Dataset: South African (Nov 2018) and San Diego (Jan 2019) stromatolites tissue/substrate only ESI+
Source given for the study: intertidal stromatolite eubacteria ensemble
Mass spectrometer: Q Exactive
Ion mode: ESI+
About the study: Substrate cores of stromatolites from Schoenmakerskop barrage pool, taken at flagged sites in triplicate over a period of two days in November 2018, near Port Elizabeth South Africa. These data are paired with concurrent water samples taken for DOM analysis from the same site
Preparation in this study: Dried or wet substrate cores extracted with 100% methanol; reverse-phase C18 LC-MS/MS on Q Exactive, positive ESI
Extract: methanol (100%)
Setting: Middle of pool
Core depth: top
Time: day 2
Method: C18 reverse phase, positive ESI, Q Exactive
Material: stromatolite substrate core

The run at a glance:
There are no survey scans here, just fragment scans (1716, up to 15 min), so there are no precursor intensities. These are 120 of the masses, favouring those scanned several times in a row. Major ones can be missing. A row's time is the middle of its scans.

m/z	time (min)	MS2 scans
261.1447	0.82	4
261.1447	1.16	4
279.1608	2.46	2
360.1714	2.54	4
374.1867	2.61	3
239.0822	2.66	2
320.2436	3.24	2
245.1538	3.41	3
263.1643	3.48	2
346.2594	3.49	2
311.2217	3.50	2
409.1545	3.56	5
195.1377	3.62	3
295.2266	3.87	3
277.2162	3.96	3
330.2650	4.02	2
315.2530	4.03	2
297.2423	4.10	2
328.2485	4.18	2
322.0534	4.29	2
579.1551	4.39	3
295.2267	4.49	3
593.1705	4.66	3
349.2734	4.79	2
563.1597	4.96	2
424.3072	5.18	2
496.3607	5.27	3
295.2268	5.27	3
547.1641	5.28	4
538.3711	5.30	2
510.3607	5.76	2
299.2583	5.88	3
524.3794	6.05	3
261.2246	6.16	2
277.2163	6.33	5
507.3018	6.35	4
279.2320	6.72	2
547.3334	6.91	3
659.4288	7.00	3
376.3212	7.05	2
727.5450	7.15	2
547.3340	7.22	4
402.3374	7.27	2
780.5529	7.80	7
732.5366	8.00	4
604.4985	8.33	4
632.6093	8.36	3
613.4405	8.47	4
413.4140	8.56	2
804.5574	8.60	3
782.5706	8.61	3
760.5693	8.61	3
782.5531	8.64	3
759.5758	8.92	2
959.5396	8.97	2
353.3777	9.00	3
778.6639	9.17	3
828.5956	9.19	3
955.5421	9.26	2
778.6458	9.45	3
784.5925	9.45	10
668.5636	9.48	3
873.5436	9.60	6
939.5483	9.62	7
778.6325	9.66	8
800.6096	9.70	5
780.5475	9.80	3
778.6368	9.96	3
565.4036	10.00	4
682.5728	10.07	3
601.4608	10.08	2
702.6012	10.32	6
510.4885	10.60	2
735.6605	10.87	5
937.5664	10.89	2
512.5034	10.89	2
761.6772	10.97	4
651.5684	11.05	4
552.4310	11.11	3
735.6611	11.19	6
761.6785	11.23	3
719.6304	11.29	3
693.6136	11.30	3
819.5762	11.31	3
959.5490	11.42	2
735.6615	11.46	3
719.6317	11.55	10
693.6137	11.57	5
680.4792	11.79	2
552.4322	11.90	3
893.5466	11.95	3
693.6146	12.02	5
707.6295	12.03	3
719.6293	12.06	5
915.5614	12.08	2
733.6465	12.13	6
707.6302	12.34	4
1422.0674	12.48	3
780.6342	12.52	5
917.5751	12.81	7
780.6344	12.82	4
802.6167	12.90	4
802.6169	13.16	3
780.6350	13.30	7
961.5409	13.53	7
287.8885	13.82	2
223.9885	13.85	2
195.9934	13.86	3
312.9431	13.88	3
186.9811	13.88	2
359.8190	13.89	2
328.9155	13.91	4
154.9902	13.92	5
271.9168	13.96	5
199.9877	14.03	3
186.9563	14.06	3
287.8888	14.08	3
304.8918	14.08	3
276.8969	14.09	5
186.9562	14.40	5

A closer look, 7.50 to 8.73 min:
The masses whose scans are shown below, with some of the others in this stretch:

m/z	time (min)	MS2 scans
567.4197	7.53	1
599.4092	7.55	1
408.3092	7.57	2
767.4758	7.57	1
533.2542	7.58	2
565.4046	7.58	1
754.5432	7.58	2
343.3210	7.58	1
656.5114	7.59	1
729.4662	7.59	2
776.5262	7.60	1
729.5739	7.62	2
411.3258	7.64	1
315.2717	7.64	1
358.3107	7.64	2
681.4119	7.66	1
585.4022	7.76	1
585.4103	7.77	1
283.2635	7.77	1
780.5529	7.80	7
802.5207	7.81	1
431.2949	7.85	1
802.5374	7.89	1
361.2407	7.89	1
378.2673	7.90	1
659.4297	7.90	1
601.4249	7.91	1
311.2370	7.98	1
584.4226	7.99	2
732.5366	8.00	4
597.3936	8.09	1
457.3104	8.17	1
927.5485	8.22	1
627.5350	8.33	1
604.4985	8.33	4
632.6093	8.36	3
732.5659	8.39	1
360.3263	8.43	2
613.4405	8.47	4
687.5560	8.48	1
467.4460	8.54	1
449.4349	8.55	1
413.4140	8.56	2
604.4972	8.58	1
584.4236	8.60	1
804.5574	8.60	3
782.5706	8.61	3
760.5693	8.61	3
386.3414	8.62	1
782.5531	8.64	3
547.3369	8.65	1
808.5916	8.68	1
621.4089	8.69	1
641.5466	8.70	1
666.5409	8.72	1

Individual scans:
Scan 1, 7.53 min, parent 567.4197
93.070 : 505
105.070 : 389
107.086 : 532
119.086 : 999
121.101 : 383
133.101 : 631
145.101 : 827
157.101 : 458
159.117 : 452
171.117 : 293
Composition C40H55O2+; not identified further. Likely class: Prenol lipids.
Peaks: 93.070 C7H9+; 105.070 C8H9+; 107.086 C8H11+; 119.086 C9H11+; 121.101 C9H13+; 133.101 C10H13+; 145.101 C11H13+; 157.101 C12H13+; 159.117 C12H15+; 171.117 C13H15+

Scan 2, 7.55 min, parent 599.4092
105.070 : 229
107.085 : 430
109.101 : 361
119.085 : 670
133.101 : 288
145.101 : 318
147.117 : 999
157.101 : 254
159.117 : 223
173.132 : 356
Composition C40H55O4+; not identified further. Likely class: Prenol lipids.
Peaks: 105.070 C8H9+; 107.085 C8H11+; 109.101 C8H13+; 119.085 C9H11+; 133.101 C10H13+; 145.101 C11H13+; 147.117 C11H15+; 157.101 C12H13+; 159.117 C12H15+; 173.132 C13H17+

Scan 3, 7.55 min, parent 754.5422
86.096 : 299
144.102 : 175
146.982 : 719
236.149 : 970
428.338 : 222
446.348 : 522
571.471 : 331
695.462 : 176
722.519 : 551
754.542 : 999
Low-mass fragments fit 144.102 C7H14NO2+, 86.096 C5H12N+.

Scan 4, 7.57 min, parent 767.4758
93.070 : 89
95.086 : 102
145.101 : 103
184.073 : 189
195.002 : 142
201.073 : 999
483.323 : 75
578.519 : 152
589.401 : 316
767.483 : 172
Low-mass fragments fit 145.101 C11H13+, 95.086 C7H11+, 93.070 C7H9+.

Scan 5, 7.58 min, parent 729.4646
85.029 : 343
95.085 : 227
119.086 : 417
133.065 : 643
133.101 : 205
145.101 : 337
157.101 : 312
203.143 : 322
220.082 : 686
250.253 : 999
Low-mass fragments fit 157.101 C12H13+, 145.101 C11H13+, 133.101 C10H13+, 119.086 C9H11+, 95.085 C7H11+, 85.029 C4H5O2+.

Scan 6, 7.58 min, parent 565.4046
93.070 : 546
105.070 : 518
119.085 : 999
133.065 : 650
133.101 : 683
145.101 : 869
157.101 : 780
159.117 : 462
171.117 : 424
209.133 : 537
[M+H]+ of C40H52O2; a weak lead is CC(C#CC1=C(C)CC(O)CC1(C)C)=CC=CC(C)=CC=CC=C(C)C=CC=C(C)C#CC1C(C)=CC(O)CC1(C)C or something close to it. Likely class: Prenol lipids.
Ranked candidates: 0.05 violaxanthin, CC(C=CC=C(C)C=CC12OC1(C)CC(O)CC2(C)C)=CC=CC=C(C)C=CC=C(C)C=CC12OC1(C)CC(O)CC2(C)C as [M+H-2H2O]+; 0.05 CC(C#CC1=C(C)CC(O)CC1(C)C)=CC=CC(C)=CC=CC=C(C)C=CC=C(C)C#CC1C(C)=CC(O)CC1(C)C as [M+H]+; 0.90 not listed
Peaks: 93.070 C7H9+; 105.070 C8H9+; 119.085 C9H11+; 133.065 C9H9O+; 133.101 C10H13+; 145.101 C11H13+; 157.101 C12H13+; 159.117 C12H15+; 171.117 C13H15+; 209.133 C16H17+

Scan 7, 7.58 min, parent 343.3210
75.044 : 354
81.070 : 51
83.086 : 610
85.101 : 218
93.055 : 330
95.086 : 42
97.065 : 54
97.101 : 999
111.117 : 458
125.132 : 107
[M+H]+ of MG O-18:1, C21H42O3.
Peaks: 75.044 C3H7O2+; 81.070 C6H9+; 83.086 C6H11+; 85.101 C6H13+; 93.055 C3H9O3+; 95.086 C7H11+; 97.065 C6H9O+; 97.101 C7H13+; 111.117 C8H15+; 125.132 C9H17+

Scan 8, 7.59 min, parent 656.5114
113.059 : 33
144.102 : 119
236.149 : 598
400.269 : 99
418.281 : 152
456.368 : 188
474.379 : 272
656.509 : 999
C37H70NO8+; most likely C37H69NO8 as [M+H]+. No structure assigned.
Peaks: 113.059 C6H9O2+; 144.102 C7H14NO2+; 236.149 C10H22NO5+; 400.269 C21H38NO6+; 418.281 C21H40NO7+; 456.368 C26H50NO5+; 474.379 C26H52NO6+; 656.509 C37H70NO8+ precursor

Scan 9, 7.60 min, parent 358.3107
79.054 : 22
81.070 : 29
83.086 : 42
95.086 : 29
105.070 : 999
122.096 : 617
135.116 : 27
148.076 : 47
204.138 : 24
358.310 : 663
C24H40NO+; most likely C24H39NO as [M+H]+. No structure assigned.
Peaks: 83.086 C6H11+; 105.070 C8H9+; 122.096 C8H12N+; 148.076 C9H10NO+; 358.310 C24H40NO+ precursor

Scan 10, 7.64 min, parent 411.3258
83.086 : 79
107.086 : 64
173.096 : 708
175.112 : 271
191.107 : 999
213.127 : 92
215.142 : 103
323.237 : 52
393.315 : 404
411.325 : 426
Composition C28H43O2+; not identified further. Likely class: Steroids and steroid derivatives.
Peaks: 83.086 C6H11+; 107.086 C8H11+; 173.096 C12H13O+; 175.112 C12H15O+; 191.107 C12H15O2+; 213.127 C15H17O+; 215.142 C15H19O+; 323.237 C23H31O+ (C5H12O lost); 393.315 C28H41O+ (H2O lost); 411.325 C28H43O2+ precursor

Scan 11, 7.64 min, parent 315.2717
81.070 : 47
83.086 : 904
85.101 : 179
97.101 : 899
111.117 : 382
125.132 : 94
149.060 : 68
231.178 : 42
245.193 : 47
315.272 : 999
Low-mass fragments fit 125.132 C9H17+, 111.117 C8H15+, 97.101 C7H13+, 85.101 C6H13+, 83.086 C6H11+, 81.070 C6H9+. Candidate ion formulas, none certain: C19H39OS+ 0.15.

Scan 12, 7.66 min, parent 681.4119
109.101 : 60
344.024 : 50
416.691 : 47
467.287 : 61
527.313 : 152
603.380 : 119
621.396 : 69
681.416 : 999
C42H58NaO6+; most likely C42H58O6 as [M+Na]+. No structure assigned. Likely class: Prenol lipids.
Peaks: 109.101 C8H13+; 527.313 C33H44NaO4+; 603.380 C40H52NaO3+ (C2H6O3 lost); 681.416 C42H58NaO6+ precursor

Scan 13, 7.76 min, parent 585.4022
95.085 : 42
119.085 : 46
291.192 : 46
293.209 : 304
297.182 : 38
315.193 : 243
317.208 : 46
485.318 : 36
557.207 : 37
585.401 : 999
Low-mass fragments fit 119.085 C9H11+, 95.085 C7H11+.

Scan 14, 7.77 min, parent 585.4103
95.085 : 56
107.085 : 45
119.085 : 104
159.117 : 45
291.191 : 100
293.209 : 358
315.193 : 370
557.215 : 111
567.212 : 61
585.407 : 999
The ion at 293.209 would be the monomer if this is a proton-bound dimer. Low-mass fragments fit 159.117 C12H15+, 119.085 C9H11+, 107.085 C8H11+, 95.085 C7H11+.

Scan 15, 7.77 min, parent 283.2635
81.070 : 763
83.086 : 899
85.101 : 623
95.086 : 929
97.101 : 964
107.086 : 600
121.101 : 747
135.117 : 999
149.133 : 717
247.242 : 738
Composition C18H35O2+; not identified further.
Peaks: 81.070 C6H9+; 83.086 C6H11+; 85.101 C6H13+; 95.086 C7H11+; 97.101 C7H13+; 107.086 C8H11+; 121.101 C9H13+; 135.117 C10H15+; 149.133 C11H17+; 247.242 C18H31+ (2 H2O lost)

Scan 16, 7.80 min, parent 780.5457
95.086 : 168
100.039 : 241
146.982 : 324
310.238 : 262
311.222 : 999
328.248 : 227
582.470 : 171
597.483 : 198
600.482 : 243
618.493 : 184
A weak lead: Hex2Cer 28:0;O2, C40H77NO13, [M+H]+.
Peaks: 95.086 C7H11+; 100.039 C4H6NO2+; 310.238 C18H32NO3+; 311.222 C18H31O4+; 328.248 C18H34NO4+; 600.482 C34H66NO7+; 618.493 C34H68NO8+

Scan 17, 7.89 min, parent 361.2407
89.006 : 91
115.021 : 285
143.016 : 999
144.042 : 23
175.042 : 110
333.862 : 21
[M+H]+ of C19H36O4S; a weak lead is methyl 3-(3-dodecoxy-3-oxopropyl)sulfanylpropanoate, CCCCCCCCCCCCOC(=O)CCSCCC(=O)OC or something close to it.
Peaks: 89.006 C3H5OS+; 115.021 C5H7OS+; 143.016 C6H7O2S+; 175.042 C7H11O3S+

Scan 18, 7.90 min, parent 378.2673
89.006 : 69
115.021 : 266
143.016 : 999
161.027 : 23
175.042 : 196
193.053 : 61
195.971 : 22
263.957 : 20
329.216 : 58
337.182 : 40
Comes out with scan 17, and together they fit one molecule, C19H36O4S, as [M+H]+ there and [M+NH4]+ here. That would make the ion C19H40NO4S+.
Peaks: 89.006 C3H5OS+; 115.021 C5H7OS+; 143.016 C6H7O2S+; 175.042 C7H11O3S+; 193.053 C7H13O4S+; 329.216 C18H33O3S+

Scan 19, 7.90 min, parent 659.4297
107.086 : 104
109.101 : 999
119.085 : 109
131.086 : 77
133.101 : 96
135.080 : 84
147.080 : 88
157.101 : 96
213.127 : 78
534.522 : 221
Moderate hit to Fucoxanthin, C(C=CC(C)=CC=CC=C(C)C=CC=C(C)C(=O)CC12OC1(C)CC(O)CC2(C)C)=C(C)C=C=C1C(C)(C)CC(OC(C)=O)CC1(C)O; C42H58O6 as [M+H]+. The formula is firmer than the structure. Class: Prenol lipids.
Peaks: 107.086 C8H11+; 109.101 C8H13+; 119.085 C9H11+; 131.086 C10H11+; 133.101 C10H13+; 135.080 C9H11O+; 147.080 C10H11O+; 157.101 C12H13+; 213.127 C15H17O+

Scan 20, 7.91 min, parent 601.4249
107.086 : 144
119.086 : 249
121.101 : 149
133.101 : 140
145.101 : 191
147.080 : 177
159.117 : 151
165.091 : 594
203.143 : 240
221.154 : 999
Composition C40H57O4+; not identified further. Likely class: Prenol lipids.
Peaks: 107.086 C8H11+; 119.086 C9H11+; 121.101 C9H13+; 133.101 C10H13+; 145.101 C11H13+; 147.080 C10H11O+; 159.117 C12H15+; 165.091 C10H13O2+; 203.143 C14H19O+; 221.154 C14H21O2+

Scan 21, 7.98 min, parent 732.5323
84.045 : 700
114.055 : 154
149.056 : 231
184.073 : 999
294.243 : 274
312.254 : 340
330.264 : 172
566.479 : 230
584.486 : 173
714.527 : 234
Low-mass fragments fit 114.055 C5H8NO2+, 84.045 C4H6NO+. Candidate ion formulas, none certain: C36H75N3NaO10+ 0.19.

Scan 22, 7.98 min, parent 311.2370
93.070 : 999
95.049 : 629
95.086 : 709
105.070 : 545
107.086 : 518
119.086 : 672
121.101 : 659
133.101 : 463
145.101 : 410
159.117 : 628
Composition C22H31O+; not identified further.
Peaks: 93.070 C7H9+; 95.049 C6H7O+; 95.086 C7H11+; 105.070 C8H9+; 107.086 C8H11+; 119.086 C9H11+; 121.101 C9H13+; 133.101 C10H13+; 145.101 C11H13+; 159.117 C12H15+

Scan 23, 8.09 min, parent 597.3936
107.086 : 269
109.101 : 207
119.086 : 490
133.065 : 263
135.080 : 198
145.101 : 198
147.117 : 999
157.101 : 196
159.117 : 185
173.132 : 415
Composition C40H53O4+; not identified further. Likely class: Prenol lipids.
Peaks: 107.086 C8H11+; 109.101 C8H13+; 119.086 C9H11+; 133.065 C9H9O+; 135.080 C9H11O+; 145.101 C11H13+; 147.117 C11H15+; 157.101 C12H13+; 159.117 C12H15+; 173.132 C13H17+

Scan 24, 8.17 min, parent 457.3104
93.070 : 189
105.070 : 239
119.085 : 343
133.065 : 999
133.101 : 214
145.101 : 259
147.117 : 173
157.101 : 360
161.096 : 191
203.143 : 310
Composition C32H41O2+; not identified further. Likely class: Prenol lipids.
Peaks: 93.070 C7H9+; 105.070 C8H9+; 119.085 C9H11+; 133.065 C9H9O+; 133.101 C10H13+; 145.101 C11H13+; 147.117 C11H15+; 157.101 C12H13+; 161.096 C11H13O+; 203.143 C14H19O+

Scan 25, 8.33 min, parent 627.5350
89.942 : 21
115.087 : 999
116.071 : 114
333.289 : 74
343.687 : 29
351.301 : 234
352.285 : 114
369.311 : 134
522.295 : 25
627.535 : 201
Low-mass fragments fit 116.071 C5H10NO2+, 115.087 C5H11N2O+.

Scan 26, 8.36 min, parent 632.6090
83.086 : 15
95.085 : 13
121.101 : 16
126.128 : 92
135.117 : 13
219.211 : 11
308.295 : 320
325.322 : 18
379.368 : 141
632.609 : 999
Composition C40H78N3O2+; not identified further.
Peaks: 83.086 C6H11+; 95.085 C7H11+; 121.101 C9H13+; 126.128 C8H16N+; 135.117 C10H15+; 308.295 C20H38NO+; 325.322 C20H41N2O+; 379.368 C24H47N2O+; 632.609 C40H78N3O2+ precursor

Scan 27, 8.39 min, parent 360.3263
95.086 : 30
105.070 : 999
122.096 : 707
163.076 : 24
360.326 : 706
C24H42NO+; most likely C24H41NO as [M+H]+. No structure assigned. Likely class: Fatty Acyls.
Peaks: 105.070 C8H9+; 122.096 C8H12N+; 360.326 C24H42NO+ precursor

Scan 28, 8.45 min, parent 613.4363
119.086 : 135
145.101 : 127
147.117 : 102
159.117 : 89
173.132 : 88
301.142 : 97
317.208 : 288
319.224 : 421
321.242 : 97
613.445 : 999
Low-mass fragments fit 173.132 C13H17+, 159.117 C12H15+, 147.117 C11H15+, 145.101 C11H13+, 119.086 C9H11+.

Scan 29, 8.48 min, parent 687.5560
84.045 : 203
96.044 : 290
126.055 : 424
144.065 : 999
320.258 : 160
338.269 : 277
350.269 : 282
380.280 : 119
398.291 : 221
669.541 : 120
C38H75N2O8+; most likely C38H74N2O8 as [M+H]+. No structure assigned.
Ranked candidates for C38H74N2O8 [M+H]+: 0.06 CC(C)CCCCCCCCCCC(O)CC(=O)NC1C(O)OC(CO)C(O)C1NC(=O)CC(O)CCCCCCCCCCC(C)C (in silico); 0.05 CCCCCCCCCCCCCC(O)CC(=O)NC1C(O)OC(CO)C(O)C1NC(=O)CC(O)CCCCCCCCCCCCC (in silico); 0.89 not listed
Peaks: 84.045 C4H6NO+; 96.044 C5H6NO+; 126.055 C6H8NO2+; 144.065 C6H10NO3+; 320.258 C20H34NO2+; 338.269 C20H36NO3+; 350.269 C21H36NO3+; 398.291 C22H40NO5+; 669.541 C38H73N2O7+ (H2O lost)

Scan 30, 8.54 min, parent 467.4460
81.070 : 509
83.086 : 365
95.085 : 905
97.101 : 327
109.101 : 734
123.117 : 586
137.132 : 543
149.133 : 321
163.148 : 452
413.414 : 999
C30H59O3+; most likely C30H58O3 as [M+H]+. No structure assigned. Likely class: Prenol lipids.
Peaks: 81.070 C6H9+; 83.086 C6H11+; 95.085 C7H11+; 97.101 C7H13+; 109.101 C8H13+; 123.117 C9H15+; 137.132 C10H17+; 149.133 C11H17+; 163.148 C12H19+; 413.414 C30H53+ (3 H2O lost)

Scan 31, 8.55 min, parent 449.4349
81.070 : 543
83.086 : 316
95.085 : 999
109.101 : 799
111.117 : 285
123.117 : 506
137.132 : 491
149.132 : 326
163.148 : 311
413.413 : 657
Appears at about the same time as scan 30, and the two masses fit one molecule, C30H58O3, as [M+H]+ there and [M+H-H2O]+ here. The ion is then C30H57O2+.
Peaks: 81.070 C6H9+; 83.086 C6H11+; 95.085 C7H11+; 109.101 C8H13+; 111.117 C8H15+; 123.117 C9H15+; 137.132 C10H17+; 149.132 C11H17+; 163.148 C12H19+; 413.413 C30H53+ (2 H2O lost)

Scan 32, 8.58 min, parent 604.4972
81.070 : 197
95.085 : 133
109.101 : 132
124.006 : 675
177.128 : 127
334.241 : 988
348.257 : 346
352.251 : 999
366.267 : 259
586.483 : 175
C34H70NO5S+; most likely C34H69NO5S as [M+H]+. No structure assigned. Likely class: Fatty Acyls.
Ranked candidates for C34H69NO5S [M+H]+: 0.16 2-(heptadecanoylamino)-3-hydroxyheptadecane-1-sulfonic acid, CCCCCCCCCCCCCCCCC(=O)NC(CS(=O)(=O)O)C(O)CCCCCCCCCCCCCC; 0.84 not listed
Peaks: 81.070 C6H9+; 95.085 C7H11+; 109.101 C8H13+; 124.006 C2H6NO3S+; 177.128 C12H17O+; 334.241 C17H36NO3S+; 348.257 C18H38NO3S+; 352.251 C17H38NO4S+; 366.267 C18H40NO4S+

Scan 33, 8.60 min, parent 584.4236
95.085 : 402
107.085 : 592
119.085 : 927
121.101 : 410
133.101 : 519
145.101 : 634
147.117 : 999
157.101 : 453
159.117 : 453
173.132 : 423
Low-mass fragments fit 173.132 C13H17+, 159.117 C12H15+, 157.101 C12H13+, 147.117 C11H15+, 145.101 C11H13+, 133.101 C10H13+, 121.101 C9H13+, 119.085 C9H11+, 107.085 C8H11+, 95.085 C7H11+.

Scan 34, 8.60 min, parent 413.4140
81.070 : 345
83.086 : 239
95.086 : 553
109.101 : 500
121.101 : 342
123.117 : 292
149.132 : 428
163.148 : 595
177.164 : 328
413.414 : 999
Composition C30H53+; not identified further.
Peaks: 81.070 C6H9+; 83.086 C6H11+; 95.086 C7H11+; 109.101 C8H13+; 121.101 C9H13+; 123.117 C9H15+; 149.132 C11H17+; 163.148 C12H19+; 177.164 C13H21+; 413.414 C30H53+ precursor

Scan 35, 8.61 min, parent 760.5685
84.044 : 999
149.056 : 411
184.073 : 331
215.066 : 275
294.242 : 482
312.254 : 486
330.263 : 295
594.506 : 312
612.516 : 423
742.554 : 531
Low-mass fragments fit 84.044 C4H6NO+.

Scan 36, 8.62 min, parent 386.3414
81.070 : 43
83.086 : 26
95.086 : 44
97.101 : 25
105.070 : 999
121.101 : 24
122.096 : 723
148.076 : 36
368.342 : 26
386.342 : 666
A weak lead: FA 18:1 amide of phenethylamine, C26H43NO, [M+H]+.
Peaks: 81.070 C6H9+; 95.086 C7H11+; 105.070 C8H9+; 122.096 C8H12N+; 386.342 C26H44NO+ precursor

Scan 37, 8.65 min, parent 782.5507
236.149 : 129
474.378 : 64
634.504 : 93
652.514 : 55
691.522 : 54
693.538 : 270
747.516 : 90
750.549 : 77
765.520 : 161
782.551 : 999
Losses from the precursor: H2O + NH3 to 747.516.

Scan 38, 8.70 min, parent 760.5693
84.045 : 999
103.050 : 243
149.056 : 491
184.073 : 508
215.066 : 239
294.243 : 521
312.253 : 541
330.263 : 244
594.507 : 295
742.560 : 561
Losses from the precursor: H2O to 742.560. Low-mass fragments fit 103.050 C3H7N2O2+, 84.045 C4H6NO+.

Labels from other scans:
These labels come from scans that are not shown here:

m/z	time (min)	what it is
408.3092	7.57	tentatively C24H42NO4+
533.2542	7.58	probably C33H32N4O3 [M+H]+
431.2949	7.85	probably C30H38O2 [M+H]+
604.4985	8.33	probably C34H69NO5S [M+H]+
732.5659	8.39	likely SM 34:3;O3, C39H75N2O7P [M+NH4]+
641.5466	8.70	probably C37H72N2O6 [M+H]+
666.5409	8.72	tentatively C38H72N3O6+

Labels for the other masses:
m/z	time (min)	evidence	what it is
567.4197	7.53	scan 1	C40H55O2+
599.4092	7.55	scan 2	C40H55O4+
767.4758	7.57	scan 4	unlabelled
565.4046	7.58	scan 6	tentatively CC(C#CC1=C(C)CC(O)CC1(C)C)=CC=CC(C)=CC=CC=C(C)C=CC=C(C)C#CC1C(C)=CC(O)CC1(C)C or an isomer, C40H52O2 [M+H]+
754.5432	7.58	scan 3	unlabelled
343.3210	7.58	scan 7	MG O-18:1, C21H42O3 [M+H]+
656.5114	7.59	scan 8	probably C37H69NO8 [M+H]+
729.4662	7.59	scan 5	unlabelled
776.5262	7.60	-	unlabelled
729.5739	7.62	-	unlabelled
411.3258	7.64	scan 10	C28H43O2+
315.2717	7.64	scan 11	unlabelled
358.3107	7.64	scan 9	probably C24H39NO [M+H]+
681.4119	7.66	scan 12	probably C42H58O6 [M+Na]+
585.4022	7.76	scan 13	unlabelled
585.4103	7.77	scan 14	unlabelled
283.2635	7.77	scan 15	C18H35O2+
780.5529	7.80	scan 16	tentatively Hex2Cer 28:0;O2, C40H77NO13 [M+H]+
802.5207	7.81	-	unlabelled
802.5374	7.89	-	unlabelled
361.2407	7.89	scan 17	tentatively methyl 3-(3-dodecoxy-3-oxopropyl)sulfanylpropanoate or an isomer, C19H36O4S [M+H]+, usually a lab contaminant
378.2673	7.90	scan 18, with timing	probably [M+NH4]+ of the molecule that gives 361.2407 (C19H36O4S), usually a lab contaminant
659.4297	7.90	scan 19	tentatively Fucoxanthin or an isomer, C42H58O6 [M+H]+
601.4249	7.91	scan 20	C40H57O4+
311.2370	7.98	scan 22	C22H31O+
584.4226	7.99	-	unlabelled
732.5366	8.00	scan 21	unlabelled
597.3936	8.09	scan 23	C40H53O4+
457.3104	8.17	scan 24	C32H41O2+
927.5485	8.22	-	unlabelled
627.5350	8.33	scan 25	unlabelled
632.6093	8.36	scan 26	C40H78N3O2+
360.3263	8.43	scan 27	probably C24H41NO [M+H]+
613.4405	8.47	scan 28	unlabelled
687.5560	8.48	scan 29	probably C38H74N2O8 [M+H]+
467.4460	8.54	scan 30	probably C30H58O3 [M+H]+
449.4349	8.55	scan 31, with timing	probably [M+H-H2O]+ of the molecule that gives 467.4460 (C30H58O3)
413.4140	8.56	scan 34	C30H53+
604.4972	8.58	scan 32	probably C34H69NO5S [M+H]+
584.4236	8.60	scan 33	unlabelled
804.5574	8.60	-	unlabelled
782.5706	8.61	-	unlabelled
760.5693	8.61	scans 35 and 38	unlabelled
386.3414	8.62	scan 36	tentatively FA 18:1 amide of phenethylamine, C26H43NO [M+H]+
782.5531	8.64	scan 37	unlabelled
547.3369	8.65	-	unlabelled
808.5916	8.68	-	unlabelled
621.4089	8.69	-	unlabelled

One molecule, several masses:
- At 7.89 min, 2 masses probably come from one molecule, tentatively methyl 3-(3-dodecoxy-3-oxopropyl)sulfanylpropanoate or an isomer (C19H36O4S), usually a lab contaminant: 361.2407 [M+H]+ and 378.2673 [M+NH4]+.
- At 8.54 min, 2 masses probably come from one molecule, C30H58O3: 467.4460 [M+H]+ and 449.4349 [M+H-H2O]+.